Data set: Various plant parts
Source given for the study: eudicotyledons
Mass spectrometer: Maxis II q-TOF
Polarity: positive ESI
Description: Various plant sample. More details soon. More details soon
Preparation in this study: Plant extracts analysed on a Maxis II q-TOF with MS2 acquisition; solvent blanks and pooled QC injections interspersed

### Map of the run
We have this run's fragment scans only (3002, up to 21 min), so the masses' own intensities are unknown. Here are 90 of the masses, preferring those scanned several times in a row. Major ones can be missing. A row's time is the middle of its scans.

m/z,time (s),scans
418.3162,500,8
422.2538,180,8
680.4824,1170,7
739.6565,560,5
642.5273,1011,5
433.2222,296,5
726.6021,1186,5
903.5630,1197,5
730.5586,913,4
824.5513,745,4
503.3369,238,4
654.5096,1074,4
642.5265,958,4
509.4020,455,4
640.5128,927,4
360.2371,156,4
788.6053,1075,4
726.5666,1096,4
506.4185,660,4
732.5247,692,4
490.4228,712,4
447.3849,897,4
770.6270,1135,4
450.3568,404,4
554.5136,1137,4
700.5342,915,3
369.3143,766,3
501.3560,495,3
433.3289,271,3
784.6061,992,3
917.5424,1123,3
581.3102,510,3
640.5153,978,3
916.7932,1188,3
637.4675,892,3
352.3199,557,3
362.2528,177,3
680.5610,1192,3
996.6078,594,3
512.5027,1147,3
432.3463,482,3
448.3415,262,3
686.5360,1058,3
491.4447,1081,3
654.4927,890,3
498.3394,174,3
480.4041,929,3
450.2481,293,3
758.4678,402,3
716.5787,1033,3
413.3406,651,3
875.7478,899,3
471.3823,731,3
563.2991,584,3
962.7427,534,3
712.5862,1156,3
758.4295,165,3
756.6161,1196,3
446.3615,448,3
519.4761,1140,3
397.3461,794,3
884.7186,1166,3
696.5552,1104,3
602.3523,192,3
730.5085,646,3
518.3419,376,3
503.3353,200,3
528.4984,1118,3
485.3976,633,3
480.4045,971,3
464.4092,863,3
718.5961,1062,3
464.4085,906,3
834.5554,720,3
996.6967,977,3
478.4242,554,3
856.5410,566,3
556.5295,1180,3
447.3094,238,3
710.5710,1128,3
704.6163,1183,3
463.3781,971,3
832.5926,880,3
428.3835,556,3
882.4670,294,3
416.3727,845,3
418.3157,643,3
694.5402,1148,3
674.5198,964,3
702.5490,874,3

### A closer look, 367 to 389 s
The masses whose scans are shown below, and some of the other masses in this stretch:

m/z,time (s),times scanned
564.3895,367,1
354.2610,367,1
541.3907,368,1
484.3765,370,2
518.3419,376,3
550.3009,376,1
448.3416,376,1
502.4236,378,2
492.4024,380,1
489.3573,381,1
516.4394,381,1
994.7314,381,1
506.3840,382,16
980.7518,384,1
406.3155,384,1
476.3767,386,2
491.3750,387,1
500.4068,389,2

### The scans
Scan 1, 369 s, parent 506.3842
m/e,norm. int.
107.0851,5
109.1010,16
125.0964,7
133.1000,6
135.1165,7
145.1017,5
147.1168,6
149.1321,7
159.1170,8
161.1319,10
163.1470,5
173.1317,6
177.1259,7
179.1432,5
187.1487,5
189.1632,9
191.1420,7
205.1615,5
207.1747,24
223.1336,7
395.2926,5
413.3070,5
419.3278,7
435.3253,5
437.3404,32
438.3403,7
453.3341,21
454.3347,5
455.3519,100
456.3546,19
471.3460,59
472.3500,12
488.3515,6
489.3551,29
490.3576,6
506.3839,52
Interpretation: Ion C30H52NO5+, likely [M+NH4]+ of C30H48O5; structure open.

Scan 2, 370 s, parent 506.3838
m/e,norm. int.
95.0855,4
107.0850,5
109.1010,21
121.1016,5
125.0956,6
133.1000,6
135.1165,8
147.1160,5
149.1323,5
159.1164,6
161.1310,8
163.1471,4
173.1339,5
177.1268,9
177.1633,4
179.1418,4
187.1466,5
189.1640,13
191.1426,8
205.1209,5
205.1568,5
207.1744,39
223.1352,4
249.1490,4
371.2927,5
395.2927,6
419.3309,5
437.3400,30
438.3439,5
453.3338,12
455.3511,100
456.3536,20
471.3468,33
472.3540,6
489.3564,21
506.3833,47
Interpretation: Ion C30H52NO5+, likely [M+NH4]+ of C30H48O5; structure open.

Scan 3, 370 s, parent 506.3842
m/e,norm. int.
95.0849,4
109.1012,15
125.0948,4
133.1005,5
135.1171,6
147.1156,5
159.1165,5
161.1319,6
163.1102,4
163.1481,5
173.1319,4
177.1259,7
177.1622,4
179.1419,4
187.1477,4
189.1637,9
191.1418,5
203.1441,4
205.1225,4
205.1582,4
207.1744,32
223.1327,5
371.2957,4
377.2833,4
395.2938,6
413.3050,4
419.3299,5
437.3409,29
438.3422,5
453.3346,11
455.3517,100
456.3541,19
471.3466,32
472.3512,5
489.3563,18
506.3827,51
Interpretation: Ion C30H52NO5+, likely [M+NH4]+ of C30H48O5; structure open.

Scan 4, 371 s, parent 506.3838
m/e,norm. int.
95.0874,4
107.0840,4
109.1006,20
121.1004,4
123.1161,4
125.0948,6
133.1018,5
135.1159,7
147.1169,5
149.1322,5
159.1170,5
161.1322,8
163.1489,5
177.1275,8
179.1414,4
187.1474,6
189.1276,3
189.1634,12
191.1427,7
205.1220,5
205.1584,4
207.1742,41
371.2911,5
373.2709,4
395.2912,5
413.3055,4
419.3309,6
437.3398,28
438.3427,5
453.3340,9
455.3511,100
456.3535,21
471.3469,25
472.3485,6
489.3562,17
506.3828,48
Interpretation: Ion C30H52NO5+, likely [M+NH4]+ of C30H48O5; structure open.

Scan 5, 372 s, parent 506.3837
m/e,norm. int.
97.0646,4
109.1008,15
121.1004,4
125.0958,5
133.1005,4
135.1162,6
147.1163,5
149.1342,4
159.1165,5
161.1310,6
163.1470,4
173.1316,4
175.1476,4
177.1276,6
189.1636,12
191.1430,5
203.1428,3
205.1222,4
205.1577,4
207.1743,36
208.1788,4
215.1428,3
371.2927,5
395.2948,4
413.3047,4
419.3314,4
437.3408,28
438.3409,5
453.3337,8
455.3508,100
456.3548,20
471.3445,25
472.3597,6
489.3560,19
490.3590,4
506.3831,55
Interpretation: Ion C30H52NO5+, likely [M+NH4]+ of C30H48O5; structure open.

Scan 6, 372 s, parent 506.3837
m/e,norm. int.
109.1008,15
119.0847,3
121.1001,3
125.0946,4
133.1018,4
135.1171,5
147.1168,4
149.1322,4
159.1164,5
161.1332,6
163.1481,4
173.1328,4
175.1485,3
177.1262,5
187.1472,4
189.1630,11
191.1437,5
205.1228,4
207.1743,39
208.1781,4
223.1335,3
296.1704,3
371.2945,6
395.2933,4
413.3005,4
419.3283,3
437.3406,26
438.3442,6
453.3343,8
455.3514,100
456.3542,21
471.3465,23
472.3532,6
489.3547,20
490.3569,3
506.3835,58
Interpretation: Ion C30H52NO5+, likely [M+NH4]+ of C30H48O5; structure open.

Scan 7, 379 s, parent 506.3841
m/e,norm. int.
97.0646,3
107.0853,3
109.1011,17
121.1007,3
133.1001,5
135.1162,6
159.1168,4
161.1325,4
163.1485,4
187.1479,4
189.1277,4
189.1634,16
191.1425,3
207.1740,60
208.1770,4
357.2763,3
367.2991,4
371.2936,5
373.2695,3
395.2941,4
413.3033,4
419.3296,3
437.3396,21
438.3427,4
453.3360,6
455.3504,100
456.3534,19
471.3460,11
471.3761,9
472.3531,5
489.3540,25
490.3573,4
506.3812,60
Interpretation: Ion C30H52NO5+, likely [M+NH4]+ of C30H48O5; structure open.

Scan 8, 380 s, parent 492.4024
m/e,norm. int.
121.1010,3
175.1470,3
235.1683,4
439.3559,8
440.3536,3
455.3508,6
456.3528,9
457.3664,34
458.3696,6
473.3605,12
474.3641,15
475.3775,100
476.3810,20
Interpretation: Ion C30H54NO4+, likely [M+NH4]+ of C30H50O4; structure open. Estimated probability 0.96.
Fragment ions:
235.1683 = C15H23O2+
439.3559 = C30H47O2+ loss of 2 H2O + NH3
457.3664 = C30H49O3+ loss of H2O + NH3
475.3775 = C30H51O4+ loss of NH3

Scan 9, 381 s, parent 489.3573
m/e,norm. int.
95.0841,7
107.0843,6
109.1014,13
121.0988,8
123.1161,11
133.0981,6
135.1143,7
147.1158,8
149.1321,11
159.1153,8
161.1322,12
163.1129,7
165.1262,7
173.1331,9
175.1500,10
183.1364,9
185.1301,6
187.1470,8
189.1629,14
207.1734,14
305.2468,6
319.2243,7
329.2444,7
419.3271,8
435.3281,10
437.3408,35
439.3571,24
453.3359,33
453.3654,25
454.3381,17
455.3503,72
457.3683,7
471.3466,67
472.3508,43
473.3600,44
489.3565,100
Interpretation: Composition C30H49O5+; not identified further. Estimated probability 0.91.
Fragment ions:
95.0841 = C7H11+
107.0843 = C8H11+
109.1014 = C8H13+
163.1129 = C11H15O+
165.1262 = C11H17O+
173.1331 = C13H17+
183.1364 = C11H19O2+
185.1301 = C14H17+
187.1470 = C14H19+
189.1629 = C14H21+
207.1734 = C14H23O+
305.2468 = C20H33O2+
319.2243 = C20H31O3+
329.2444 = C22H33O2+
435.3281 = C30H43O2+ loss of 3 H2O
453.3359 = C30H45O3+ loss of 2 H2O
471.3466 = C30H47O4+ loss of H2O
489.3565 = C30H49O5+ precursor

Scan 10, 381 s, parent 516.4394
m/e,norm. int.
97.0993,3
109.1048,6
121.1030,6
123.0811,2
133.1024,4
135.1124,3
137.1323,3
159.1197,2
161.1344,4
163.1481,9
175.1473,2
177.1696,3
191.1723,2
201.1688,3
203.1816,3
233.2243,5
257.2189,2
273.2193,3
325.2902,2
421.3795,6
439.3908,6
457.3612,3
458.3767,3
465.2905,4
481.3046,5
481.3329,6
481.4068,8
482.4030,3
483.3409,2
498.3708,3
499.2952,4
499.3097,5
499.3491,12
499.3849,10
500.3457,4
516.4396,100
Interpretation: Neutral losses: C3H9N to 457.3612. By mass alone: 97.0993 C7H13+.

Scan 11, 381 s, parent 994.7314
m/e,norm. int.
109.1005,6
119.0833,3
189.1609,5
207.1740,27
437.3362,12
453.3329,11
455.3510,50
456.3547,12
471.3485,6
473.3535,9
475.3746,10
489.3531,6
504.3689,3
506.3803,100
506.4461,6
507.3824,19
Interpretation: Best ion formula, uncertain: C53H105NO13P+. Estimated probability 0.54.
Fragment ions:
109.1005 = C8H13+
207.1740 = C14H23O+

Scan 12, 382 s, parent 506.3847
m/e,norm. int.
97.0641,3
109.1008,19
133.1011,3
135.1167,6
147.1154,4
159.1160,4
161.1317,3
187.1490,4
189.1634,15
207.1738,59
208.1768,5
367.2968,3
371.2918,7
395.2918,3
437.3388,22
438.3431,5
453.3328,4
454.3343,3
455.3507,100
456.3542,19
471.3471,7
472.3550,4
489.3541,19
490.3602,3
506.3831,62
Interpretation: Ion C30H52NO5+, likely [M+NH4]+ of C30H48O5; structure open.

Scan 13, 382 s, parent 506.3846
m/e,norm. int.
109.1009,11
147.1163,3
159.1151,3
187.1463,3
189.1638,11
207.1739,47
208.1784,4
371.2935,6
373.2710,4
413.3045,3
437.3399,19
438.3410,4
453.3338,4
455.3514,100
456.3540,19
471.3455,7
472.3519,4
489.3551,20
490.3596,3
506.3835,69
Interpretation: Ion C30H52NO5+, likely [M+NH4]+ of C30H48O5; structure open.

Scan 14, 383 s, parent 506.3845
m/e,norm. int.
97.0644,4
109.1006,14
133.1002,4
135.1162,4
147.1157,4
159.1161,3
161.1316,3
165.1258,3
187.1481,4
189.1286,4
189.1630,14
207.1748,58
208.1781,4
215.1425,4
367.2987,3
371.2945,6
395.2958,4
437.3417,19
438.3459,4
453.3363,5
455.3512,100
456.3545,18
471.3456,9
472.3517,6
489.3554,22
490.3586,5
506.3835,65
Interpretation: Ion C30H52NO5+, likely [M+NH4]+ of C30H48O5; structure open.

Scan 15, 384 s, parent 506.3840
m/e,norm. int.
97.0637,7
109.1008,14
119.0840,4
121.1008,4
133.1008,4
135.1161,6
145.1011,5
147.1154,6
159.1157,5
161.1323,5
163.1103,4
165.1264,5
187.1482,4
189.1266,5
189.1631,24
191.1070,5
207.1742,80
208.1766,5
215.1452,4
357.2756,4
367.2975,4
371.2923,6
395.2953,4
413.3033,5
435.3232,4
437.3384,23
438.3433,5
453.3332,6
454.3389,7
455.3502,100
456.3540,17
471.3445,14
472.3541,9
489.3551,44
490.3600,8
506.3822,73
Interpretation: Ion C30H52NO5+, likely [M+NH4]+ of C30H48O5; structure open. Estimated probability 0.98.
Fragment ions:
97.0637 = C6H9O+
109.1008 = C8H13+
119.0840 = C9H11+
145.1011 = C11H13+
163.1103 = C11H15O+
165.1264 = C11H17O+
187.1482 = C14H19+
189.1266 = C13H17O+
189.1631 = C14H21+
191.1070 = C12H15O2+
207.1742 = C14H23O+
357.2756 = C24H37O2+
371.2923 = C25H39O2+
395.2953 = C27H39O2+
413.3033 = C27H41O3+
453.3332 = C30H45O3+ loss of 2 H2O + NH3
471.3445 = C30H47O4+ loss of H2O + NH3
489.3551 = C30H49O5+ loss of NH3
506.3822 = C30H52NO5+ precursor

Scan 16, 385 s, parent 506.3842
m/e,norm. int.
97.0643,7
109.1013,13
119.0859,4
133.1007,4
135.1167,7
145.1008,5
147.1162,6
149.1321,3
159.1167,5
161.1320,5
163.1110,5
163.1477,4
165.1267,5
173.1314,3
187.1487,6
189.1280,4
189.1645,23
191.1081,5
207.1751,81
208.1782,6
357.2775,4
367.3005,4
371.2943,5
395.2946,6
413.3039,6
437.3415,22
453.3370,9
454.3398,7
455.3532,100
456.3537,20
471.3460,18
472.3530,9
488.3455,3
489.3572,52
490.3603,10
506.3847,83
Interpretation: Ion C30H52NO5+, likely [M+NH4]+ of C30H48O5; structure open. Estimated probability 0.99.
Fragment ions:
97.0643 = C6H9O+
109.1013 = C8H13+
119.0859 = C9H11+
145.1008 = C11H13+
163.1110 = C11H15O+
165.1267 = C11H17O+
187.1487 = C14H19+
189.1280 = C13H17O+
189.1645 = C14H21+
191.1081 = C12H15O2+
207.1751 = C14H23O+
357.2775 = C24H37O2+
371.2943 = C25H39O2+
395.2946 = C27H39O2+
413.3039 = C27H41O3+
453.3370 = C30H45O3+ loss of 2 H2O + NH3
471.3460 = C30H47O4+ loss of H2O + NH3
489.3572 = C30H49O5+ loss of NH3
506.3847 = C30H52NO5+ precursor

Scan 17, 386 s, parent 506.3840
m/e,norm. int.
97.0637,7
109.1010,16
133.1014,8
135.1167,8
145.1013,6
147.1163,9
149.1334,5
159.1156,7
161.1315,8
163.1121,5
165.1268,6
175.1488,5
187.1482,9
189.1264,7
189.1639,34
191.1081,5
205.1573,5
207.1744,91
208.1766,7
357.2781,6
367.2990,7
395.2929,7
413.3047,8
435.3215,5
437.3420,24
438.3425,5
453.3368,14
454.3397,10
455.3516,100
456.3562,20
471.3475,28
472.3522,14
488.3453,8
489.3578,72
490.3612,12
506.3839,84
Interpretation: Ion C30H52NO5+, likely [M+NH4]+ of C30H48O5; structure open. Estimated probability 0.98.
Fragment ions:
97.0637 = C6H9O+
109.1010 = C8H13+
145.1013 = C11H13+
163.1121 = C11H15O+
165.1268 = C11H17O+
187.1482 = C14H19+
189.1264 = C13H17O+
189.1639 = C14H21+
191.1081 = C12H15O2+
205.1573 = C14H21O+
207.1744 = C14H23O+
357.2781 = C24H37O2+
395.2929 = C27H39O2+
413.3047 = C27H41O3+
435.3215 = C30H43O2+
453.3368 = C30H45O3+ loss of 2 H2O + NH3
471.3475 = C30H47O4+ loss of H2O + NH3
489.3578 = C30H49O5+ loss of NH3
506.3839 = C30H52NO5+ precursor

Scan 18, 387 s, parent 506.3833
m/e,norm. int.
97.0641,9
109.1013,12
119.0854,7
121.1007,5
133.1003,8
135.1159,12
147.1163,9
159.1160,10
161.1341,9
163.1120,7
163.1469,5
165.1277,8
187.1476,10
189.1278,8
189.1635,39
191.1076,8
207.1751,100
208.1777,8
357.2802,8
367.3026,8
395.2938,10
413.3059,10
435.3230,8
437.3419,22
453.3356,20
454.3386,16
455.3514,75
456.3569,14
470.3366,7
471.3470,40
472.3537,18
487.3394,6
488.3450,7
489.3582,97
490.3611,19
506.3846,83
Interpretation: Ion C30H52NO5+, likely [M+NH4]+ of C30H48O5; structure open. Estimated probability 0.97.
Fragment ions:
97.0641 = C6H9O+
109.1013 = C8H13+
119.0854 = C9H11+
163.1120 = C11H15O+
165.1277 = C11H17O+
187.1476 = C14H19+
189.1278 = C13H17O+
189.1635 = C14H21+
191.1076 = C12H15O2+
207.1751 = C14H23O+
357.2802 = C24H37O2+
395.2938 = C27H39O2+
413.3059 = C27H41O3+
435.3230 = C30H43O2+
453.3356 = C30H45O3+ loss of 2 H2O + NH3
471.3470 = C30H47O4+ loss of H2O + NH3
489.3582 = C30H49O5+ loss of NH3
506.3846 = C30H52NO5+ precursor

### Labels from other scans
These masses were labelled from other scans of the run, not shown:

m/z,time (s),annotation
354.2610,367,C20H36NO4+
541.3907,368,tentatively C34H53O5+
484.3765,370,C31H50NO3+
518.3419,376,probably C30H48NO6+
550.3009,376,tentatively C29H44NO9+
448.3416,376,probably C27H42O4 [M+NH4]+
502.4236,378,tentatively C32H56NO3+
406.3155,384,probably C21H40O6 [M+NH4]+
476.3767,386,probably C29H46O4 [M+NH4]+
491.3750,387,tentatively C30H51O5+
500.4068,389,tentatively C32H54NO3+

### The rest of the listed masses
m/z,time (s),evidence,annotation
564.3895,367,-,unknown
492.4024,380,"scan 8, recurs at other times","probably C30H50O4 [M+NH4]+ (perhaps background, or a peak's tail)"
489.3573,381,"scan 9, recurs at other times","C30H49O5+ (perhaps background, or a peak's tail)"
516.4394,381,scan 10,unknown
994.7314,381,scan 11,tentatively C53H105NO13P+
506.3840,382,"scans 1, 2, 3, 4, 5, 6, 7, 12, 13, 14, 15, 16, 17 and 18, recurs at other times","probably C30H48O5 [M+NH4]+ (perhaps background, or a peak's tail)"
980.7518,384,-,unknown